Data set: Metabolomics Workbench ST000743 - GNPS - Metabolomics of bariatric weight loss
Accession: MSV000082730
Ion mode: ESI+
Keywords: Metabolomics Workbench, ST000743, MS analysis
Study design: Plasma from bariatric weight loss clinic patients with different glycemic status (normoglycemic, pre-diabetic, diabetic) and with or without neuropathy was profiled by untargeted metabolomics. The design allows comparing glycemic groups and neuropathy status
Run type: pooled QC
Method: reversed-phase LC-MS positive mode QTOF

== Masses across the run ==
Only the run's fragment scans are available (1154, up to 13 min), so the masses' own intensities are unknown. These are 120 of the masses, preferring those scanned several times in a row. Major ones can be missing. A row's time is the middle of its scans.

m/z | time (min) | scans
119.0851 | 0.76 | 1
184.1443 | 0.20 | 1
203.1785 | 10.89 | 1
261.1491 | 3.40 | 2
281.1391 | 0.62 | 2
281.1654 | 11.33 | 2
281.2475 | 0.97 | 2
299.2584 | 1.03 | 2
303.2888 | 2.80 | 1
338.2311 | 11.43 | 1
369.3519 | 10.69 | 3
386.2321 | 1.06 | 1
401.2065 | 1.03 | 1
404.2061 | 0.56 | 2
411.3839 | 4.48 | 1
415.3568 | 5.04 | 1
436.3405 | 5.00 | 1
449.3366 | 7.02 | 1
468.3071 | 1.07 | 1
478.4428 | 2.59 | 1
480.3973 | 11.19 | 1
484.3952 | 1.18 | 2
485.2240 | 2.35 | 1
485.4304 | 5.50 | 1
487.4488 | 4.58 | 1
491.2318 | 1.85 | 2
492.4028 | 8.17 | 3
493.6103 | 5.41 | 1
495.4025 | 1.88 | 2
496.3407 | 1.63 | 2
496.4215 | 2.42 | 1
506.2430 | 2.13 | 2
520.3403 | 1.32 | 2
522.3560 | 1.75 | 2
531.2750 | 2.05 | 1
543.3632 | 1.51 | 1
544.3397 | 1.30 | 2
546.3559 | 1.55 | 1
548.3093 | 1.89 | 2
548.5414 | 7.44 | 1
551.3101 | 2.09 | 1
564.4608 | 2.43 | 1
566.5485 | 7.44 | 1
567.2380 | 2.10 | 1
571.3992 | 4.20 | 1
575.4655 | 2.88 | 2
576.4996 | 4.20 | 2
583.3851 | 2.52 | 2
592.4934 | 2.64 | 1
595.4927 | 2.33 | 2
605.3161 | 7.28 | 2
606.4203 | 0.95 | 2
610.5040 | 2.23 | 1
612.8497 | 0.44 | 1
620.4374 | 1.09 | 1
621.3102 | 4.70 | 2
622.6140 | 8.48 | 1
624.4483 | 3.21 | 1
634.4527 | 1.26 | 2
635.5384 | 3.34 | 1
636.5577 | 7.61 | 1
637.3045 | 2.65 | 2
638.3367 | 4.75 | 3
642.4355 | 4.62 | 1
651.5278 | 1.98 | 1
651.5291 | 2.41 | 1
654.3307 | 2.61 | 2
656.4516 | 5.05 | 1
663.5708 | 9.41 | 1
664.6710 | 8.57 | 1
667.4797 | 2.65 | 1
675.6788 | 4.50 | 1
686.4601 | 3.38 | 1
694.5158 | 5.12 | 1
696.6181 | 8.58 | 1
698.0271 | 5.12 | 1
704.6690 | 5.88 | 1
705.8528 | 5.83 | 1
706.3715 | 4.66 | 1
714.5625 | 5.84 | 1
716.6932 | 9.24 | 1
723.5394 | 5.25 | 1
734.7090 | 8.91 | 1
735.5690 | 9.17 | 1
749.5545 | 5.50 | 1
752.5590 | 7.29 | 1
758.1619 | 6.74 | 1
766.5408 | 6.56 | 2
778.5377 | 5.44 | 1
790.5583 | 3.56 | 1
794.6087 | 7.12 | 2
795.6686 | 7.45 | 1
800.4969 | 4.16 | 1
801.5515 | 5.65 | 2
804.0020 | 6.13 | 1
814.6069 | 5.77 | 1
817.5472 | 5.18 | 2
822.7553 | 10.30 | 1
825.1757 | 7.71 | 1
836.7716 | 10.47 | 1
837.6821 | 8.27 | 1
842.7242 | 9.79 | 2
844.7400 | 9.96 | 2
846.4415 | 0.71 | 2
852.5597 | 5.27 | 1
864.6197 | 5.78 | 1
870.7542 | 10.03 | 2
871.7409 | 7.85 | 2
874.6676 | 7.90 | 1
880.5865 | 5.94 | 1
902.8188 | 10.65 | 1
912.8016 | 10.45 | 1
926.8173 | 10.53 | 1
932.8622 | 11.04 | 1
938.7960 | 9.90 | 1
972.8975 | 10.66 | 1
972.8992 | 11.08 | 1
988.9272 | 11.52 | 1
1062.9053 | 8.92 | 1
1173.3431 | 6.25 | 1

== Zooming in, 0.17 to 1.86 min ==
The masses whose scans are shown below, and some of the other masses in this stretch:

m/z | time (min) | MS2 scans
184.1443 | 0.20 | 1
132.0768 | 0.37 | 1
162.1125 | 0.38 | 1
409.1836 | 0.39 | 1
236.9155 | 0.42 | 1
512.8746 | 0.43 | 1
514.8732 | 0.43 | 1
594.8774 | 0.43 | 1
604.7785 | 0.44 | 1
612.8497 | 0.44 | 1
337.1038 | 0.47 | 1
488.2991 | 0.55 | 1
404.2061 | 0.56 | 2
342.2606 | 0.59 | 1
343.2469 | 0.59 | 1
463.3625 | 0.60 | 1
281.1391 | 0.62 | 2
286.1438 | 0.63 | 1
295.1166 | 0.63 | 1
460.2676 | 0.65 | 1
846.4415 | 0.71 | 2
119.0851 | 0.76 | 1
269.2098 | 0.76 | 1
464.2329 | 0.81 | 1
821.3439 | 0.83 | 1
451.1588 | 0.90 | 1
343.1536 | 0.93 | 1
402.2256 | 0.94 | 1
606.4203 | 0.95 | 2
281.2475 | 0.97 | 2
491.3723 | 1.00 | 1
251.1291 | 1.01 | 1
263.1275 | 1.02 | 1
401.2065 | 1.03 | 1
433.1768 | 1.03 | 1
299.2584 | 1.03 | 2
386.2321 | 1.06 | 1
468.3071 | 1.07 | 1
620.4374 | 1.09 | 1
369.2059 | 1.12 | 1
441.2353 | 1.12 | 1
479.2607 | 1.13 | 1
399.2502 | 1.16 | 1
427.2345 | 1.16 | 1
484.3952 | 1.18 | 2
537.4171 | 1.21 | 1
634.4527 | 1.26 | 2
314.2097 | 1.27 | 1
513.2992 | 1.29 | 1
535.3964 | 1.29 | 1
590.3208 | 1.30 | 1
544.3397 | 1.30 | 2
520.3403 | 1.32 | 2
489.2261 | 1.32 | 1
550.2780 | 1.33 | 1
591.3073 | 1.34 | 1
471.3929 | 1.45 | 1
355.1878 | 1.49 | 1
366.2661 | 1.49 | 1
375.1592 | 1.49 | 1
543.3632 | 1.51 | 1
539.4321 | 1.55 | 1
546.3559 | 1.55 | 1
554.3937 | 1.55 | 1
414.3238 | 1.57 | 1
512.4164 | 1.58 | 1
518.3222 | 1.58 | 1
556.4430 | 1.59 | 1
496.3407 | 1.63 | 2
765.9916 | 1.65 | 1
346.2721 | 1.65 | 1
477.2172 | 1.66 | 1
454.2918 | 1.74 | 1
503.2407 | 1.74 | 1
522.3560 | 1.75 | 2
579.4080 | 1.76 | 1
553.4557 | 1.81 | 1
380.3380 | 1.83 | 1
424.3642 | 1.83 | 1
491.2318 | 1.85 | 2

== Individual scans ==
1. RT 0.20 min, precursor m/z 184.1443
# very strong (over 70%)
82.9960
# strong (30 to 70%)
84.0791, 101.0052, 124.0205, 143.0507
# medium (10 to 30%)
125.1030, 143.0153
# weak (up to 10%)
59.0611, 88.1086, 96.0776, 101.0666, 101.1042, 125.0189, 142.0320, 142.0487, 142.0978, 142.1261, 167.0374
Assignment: Fragments with one fitting formula: 59.0611 C2H7N2+.

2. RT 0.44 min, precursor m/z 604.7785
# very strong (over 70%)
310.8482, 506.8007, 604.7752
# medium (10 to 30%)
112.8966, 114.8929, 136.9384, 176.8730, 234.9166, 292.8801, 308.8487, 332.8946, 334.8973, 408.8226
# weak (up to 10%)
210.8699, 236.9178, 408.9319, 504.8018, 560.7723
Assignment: Likely inorganic or metal-containing ion. Confidence 0.80.

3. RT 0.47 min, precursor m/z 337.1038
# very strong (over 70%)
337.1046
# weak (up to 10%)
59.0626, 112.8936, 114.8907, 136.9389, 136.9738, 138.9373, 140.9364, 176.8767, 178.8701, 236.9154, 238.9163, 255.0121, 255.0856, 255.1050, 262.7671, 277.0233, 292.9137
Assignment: Tentative composition C18H18NaO5+. This ion alone may not settle the call.

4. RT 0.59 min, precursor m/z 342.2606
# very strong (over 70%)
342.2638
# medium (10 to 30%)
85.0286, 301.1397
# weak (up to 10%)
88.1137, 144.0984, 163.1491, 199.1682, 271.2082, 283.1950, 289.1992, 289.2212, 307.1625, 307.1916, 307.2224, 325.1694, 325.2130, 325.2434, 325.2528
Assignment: Precursor loses H2O + NH3 to 307.2224. Fragments with one fitting formula: 85.0286 C4H5O2+.

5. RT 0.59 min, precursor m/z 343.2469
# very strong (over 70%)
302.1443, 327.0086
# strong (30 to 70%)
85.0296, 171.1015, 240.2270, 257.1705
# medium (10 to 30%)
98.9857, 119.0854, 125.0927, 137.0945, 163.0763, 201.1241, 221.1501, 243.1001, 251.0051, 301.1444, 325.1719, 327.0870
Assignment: Fragments with one fitting formula: 119.0854 C9H11+.

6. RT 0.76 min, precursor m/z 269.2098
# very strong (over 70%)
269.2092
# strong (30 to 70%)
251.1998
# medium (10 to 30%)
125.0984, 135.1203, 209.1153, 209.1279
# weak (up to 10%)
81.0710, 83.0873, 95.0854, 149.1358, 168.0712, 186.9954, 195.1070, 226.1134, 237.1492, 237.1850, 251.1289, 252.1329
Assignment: Fragments with one fitting formula: 95.0854 C7H11+.

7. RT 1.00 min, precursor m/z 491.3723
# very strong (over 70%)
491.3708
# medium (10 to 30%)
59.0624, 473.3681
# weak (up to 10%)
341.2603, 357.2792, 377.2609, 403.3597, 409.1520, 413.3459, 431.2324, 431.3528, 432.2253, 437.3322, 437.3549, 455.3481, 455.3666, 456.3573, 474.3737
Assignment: Tentative composition C30H51O5+.

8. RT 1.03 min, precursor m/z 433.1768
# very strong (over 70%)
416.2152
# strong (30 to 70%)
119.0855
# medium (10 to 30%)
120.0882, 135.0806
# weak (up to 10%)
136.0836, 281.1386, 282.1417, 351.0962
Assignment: Fragments with one fitting formula: 135.0806 C9H11O+, 119.0855 C9H11+.

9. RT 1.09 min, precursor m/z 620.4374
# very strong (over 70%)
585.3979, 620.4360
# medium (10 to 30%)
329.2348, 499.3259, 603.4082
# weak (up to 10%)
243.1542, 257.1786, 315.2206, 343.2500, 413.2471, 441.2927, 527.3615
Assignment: Tentative composition C32H62NO10+. This spectrum alone may not be enough to confirm it. Confidence 0.57.
Chance of each structure for C32H58O10 [M+NH4]+:
  0.31 Igepal CA, CC(C)(C)CC(C)(C)c1ccc(OCCOCCOCCOCCOCCOCCOCCOCCOCCO)cc1
  0.07 CCCCCCCCc1ccc(OCCOCCOCCOCCOCCOCCOCCOCCOCCO)cc1
  0.62 none of these
Peak formulas, by exact mass:
  m/z 329.2348 C21H31NO2+•
  m/z 585.3979 C32H57O9+ (H2O + NH3 lost)
  m/z 603.4082 C32H59O10+ (NH3 lost)
  m/z 620.4360 C32H62NO10+ precursor

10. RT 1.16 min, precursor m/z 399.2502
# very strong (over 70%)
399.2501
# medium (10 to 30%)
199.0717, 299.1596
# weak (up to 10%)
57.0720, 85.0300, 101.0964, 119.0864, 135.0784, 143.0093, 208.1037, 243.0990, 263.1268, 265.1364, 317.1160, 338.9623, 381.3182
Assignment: Tentatively Tri(butoxyethyl)phosphate, CCCCOCCOP(=O)(OCCOCCCC)OCCOCCCC or a related isomer (C18H39O7P, [M+H]+). Confidence 0.53. Class: Organic phosphoric acids and derivatives. This scan alone may not settle the call.
Chance of each structure for C18H39O7P [M+H]+:
  0.11 Tri(butoxyethyl)phosphate, CCCCOCCOP(=O)(OCCOCCCC)OCCOCCCC
  0.89 none of these
Peak formulas, by exact mass:
  m/z 101.0964 C6H13O+
  m/z 199.0717 C6H16O5P+
  m/z 299.1596 C12H28O6P+
  m/z 399.2501 C18H40O7P+ precursor

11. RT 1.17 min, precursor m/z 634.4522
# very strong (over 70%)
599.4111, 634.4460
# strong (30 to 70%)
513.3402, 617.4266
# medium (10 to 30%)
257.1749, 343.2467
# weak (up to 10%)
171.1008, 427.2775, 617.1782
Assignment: Precursor loses NH3 to 617.4266, H2O + NH3 to 599.4111.

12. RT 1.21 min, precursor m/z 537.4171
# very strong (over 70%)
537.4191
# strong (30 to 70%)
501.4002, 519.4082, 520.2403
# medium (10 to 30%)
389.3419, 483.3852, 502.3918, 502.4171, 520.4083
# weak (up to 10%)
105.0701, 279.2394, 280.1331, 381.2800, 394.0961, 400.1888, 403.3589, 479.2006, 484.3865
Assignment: Precursor loses 3 H2O to 483.3852. Fragments with one fitting formula: 105.0701 C8H9+.

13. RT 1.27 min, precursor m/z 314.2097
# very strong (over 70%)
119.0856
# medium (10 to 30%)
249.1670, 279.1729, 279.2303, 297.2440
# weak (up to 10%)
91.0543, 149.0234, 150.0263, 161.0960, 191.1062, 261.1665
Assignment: Precursor loses H2O + NH3 to 279.1729. Fragments with one fitting formula: 119.0856 C9H11+, 91.0543 C7H7+.

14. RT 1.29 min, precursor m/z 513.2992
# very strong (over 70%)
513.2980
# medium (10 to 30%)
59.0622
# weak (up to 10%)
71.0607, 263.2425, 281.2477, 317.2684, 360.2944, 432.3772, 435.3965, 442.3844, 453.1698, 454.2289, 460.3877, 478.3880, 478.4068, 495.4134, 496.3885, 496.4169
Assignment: Fragments with one fitting formula: 71.0607 C3H7N2+.

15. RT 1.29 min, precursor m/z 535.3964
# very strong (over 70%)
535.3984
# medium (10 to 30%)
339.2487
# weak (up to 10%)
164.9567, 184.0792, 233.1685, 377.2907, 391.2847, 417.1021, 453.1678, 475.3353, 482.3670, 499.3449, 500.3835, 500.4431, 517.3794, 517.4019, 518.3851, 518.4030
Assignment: Candidate ion formulas, none certain: C27H55N2O8+, score 0.09.

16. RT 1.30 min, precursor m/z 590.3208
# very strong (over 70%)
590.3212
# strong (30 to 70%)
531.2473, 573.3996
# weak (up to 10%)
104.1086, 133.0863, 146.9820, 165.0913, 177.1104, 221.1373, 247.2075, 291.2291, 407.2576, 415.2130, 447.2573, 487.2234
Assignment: Likely the lipid LPC 22:6 (C30H50NO7P, [M+Na]+). Confidence 0.72.
Peak formulas, by exact mass:
  m/z 291.2291 C17H32NaO2+
  m/z 531.2473 C27H41NaO7P+ (C3H9N lost)
  m/z 590.3212 C30H50NNaO7P+ precursor

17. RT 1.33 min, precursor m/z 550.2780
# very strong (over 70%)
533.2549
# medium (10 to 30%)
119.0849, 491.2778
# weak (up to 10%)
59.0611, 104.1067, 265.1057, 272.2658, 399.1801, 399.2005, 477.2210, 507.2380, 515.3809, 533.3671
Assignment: Tentative composition C32H40NO7+. Confidence 0.58.
Peak formulas, by exact mass:
  m/z 119.0849 C9H11+
  m/z 265.1057 C14H17O5+
  m/z 399.1801 C23H27O6+
  m/z 491.2778 C31H39O5+ (CHNO2 lost)
  m/z 507.2380 C30H35O7+ (C2H5N lost)
  m/z 533.2549 C32H37O7+ (NH3 lost)

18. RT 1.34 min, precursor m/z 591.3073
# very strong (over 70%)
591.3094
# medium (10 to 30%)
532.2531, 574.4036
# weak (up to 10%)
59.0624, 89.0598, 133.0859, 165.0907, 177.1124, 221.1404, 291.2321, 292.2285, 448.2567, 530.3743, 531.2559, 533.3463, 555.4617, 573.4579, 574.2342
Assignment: Fragments with one fitting formula: 133.0859 C6H13O3+, 89.0598 C4H9O2+.

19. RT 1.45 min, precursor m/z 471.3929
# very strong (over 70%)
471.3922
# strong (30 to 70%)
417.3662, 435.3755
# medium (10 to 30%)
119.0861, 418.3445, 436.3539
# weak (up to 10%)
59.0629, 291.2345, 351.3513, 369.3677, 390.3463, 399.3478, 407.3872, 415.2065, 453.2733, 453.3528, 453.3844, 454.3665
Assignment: Precursor loses NH3 to 454.3665, H2O + NH3 to 436.3539. Fragments with one fitting formula: 119.0861 C9H11+.

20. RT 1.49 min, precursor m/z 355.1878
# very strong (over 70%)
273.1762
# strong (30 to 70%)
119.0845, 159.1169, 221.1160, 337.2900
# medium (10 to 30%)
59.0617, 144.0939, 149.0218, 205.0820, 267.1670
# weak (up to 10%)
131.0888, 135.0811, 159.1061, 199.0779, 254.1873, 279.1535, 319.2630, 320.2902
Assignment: Fragments with one fitting formula: 159.1169 C12H15+, 135.0811 C9H11O+, 119.0845 C9H11+.

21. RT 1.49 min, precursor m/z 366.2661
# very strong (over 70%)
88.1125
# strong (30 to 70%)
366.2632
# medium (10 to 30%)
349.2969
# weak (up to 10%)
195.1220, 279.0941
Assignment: Tentative composition C21H36NO4+. Confidence 0.85.
Peak formulas, by exact mass:
  m/z 88.1125 C5H14N+
  m/z 366.2632 C21H36NO4+ precursor

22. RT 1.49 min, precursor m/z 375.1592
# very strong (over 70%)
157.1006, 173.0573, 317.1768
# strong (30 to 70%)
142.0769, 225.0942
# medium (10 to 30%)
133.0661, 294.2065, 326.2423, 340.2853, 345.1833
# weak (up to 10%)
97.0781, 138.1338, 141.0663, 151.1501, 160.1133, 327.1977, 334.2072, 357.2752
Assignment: Fragments with one fitting formula: 157.1006 C12H13+.

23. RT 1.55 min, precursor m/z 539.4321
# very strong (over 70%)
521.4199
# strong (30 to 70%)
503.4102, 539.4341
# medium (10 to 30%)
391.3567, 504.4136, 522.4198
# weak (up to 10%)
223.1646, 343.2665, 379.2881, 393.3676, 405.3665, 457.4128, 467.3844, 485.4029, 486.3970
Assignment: Precursor loses H2O to 521.4199, 2 H2O to 503.4102.

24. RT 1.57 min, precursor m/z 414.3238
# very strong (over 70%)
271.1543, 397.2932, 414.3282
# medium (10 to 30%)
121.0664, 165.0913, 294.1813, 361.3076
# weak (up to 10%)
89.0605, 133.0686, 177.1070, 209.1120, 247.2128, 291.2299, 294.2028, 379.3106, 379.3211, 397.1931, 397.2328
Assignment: Fragments with one fitting formula: 89.0605 C4H9O2+. Candidate ion formulas, none certain: C23H44NO5+, score 0.16.

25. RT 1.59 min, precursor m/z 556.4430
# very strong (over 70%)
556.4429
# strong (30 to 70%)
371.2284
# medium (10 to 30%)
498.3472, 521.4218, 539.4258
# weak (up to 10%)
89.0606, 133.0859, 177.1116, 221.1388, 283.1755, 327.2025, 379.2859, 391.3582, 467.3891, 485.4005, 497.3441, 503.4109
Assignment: Tentatively Octaethylene glycol monododecyl ether, CCCCCCCCCCCCOCCOCCOCCOCCOCCOCCOCCOCCO or a related isomer (C28H58O9, [M+NH4]+).

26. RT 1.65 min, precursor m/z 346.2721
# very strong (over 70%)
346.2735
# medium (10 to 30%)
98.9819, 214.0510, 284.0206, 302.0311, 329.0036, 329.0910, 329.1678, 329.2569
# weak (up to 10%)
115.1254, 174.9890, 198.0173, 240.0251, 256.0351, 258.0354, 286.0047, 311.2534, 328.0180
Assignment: No confident match or formula.

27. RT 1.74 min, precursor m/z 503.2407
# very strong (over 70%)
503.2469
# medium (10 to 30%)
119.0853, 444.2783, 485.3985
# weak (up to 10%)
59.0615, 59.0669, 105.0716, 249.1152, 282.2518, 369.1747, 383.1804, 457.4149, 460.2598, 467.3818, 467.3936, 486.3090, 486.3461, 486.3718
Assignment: Fragments with one fitting formula: 119.0853 C9H11+.

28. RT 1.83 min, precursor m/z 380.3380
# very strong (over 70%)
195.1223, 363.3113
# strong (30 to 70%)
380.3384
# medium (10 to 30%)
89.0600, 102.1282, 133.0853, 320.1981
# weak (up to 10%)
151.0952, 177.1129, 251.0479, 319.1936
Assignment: [M+NH4]+ of C20H42O5; probably 3,6,9,12-Tetraoxatetracosan-1-ol, CCCCCCCCCCCCOCCOCCOCCOCCO or a near isomer. Confidence 0.78. Class: Organooxygen compounds.
Peak formulas, by exact mass:
  m/z 151.0952 C6H15O4+
  m/z 195.1223 C8H19O5+
  m/z 363.3113 C20H43O5+ (NH3 lost)
  m/z 380.3384 C20H46NO5+ precursor

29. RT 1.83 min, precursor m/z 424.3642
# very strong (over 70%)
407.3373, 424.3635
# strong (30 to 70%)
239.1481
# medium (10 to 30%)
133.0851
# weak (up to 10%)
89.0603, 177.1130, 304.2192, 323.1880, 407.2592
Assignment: [M+NH4]+ of C22H46O6; probably Laureth-5, CCCCCCCCCCCCOCCOCCOCCOCCOCCO or a near isomer. Confidence 0.76. Class: Organooxygen compounds.
Peak formulas, by exact mass:
  m/z 239.1481 C10H23O6+
  m/z 407.3373 C22H47O6+ (NH3 lost)
  m/z 424.3635 C22H50NO6+ precursor

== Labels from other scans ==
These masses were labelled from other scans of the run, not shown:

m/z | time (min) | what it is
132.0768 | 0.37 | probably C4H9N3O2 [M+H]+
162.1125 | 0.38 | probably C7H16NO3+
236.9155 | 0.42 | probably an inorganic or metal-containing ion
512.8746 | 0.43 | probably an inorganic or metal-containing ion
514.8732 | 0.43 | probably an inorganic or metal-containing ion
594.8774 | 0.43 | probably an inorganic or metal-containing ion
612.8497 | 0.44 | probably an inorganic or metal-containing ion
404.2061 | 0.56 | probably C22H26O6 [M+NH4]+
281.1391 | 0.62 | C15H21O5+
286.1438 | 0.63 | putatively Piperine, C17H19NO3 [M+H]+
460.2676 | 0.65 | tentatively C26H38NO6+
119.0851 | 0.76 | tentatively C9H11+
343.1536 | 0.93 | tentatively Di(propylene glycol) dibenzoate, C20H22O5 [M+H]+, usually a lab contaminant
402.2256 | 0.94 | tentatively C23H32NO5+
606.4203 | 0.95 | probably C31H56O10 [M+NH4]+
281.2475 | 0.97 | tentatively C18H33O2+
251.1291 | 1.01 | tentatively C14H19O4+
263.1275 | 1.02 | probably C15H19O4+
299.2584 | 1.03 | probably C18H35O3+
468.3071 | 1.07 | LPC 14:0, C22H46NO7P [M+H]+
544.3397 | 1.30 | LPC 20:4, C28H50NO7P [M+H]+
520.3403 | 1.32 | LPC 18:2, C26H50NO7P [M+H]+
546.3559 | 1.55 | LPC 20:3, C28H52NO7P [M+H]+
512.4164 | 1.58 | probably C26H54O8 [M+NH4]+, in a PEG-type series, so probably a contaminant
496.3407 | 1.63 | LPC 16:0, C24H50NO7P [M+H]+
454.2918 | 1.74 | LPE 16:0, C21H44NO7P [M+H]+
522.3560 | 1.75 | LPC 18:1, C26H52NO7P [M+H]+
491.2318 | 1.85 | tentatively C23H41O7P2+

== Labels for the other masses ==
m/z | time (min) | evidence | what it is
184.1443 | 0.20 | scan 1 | unlabelled
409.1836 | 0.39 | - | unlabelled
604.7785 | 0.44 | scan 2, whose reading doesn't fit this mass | unlabelled
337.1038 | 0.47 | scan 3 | tentatively C18H18NaO5+
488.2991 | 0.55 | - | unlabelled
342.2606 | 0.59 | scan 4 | unlabelled
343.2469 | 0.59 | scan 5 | unlabelled
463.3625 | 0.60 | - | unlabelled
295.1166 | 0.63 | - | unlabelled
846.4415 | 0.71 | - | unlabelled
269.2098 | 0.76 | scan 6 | unlabelled
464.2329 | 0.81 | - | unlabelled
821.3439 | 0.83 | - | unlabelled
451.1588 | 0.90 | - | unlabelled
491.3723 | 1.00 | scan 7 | tentatively C30H51O5+
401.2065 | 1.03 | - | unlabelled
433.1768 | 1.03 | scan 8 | unlabelled
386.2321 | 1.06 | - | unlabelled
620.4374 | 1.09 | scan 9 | tentatively C32H62NO10+
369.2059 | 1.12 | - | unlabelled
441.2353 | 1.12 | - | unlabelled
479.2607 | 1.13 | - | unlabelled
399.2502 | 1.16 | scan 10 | tentatively Tri(butoxyethyl)phosphate or an isomer, C18H39O7P [M+H]+, usually a lab contaminant
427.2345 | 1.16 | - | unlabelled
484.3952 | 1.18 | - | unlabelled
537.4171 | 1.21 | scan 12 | unlabelled
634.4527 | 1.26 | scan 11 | unlabelled
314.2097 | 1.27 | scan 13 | unlabelled
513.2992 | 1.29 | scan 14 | unlabelled
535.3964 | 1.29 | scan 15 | unlabelled
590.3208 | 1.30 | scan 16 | likely LPC 22:6, C30H50NO7P [M+Na]+
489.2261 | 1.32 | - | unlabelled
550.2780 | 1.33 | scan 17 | tentatively C32H40NO7+
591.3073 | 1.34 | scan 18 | unlabelled
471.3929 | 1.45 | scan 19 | unlabelled
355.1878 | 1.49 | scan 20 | unlabelled
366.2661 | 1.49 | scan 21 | tentatively C21H36NO4+
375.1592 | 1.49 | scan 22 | unlabelled
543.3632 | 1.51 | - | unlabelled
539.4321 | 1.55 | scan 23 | unlabelled
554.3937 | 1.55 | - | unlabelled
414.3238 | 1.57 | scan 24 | unlabelled
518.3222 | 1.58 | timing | probably [M+Na]+ of the molecule that gives 496.3407 (LPC 16:0)
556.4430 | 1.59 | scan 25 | tentatively Octaethylene glycol monododecyl ether or an isomer, C28H58O9 [M+NH4]+, usually a lab contaminant
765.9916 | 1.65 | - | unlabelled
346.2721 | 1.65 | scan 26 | unlabelled
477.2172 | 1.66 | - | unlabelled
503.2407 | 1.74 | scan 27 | unlabelled
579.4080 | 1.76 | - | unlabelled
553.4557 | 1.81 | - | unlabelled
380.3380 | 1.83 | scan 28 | likely 3,6,9,12-Tetraoxatetracosan-1-ol or an isomer, C20H42O5 [M+NH4]+, usually a lab contaminant
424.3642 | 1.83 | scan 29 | likely Laureth-5 or an isomer, C22H46O6 [M+NH4]+, usually a lab contaminant

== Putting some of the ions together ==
- At 1.63 min, 2 masses probably come from one molecule, LPC 16:0 (C24H50NO7P): 496.3407 [M+H]+ and 518.3222 [M+Na]+.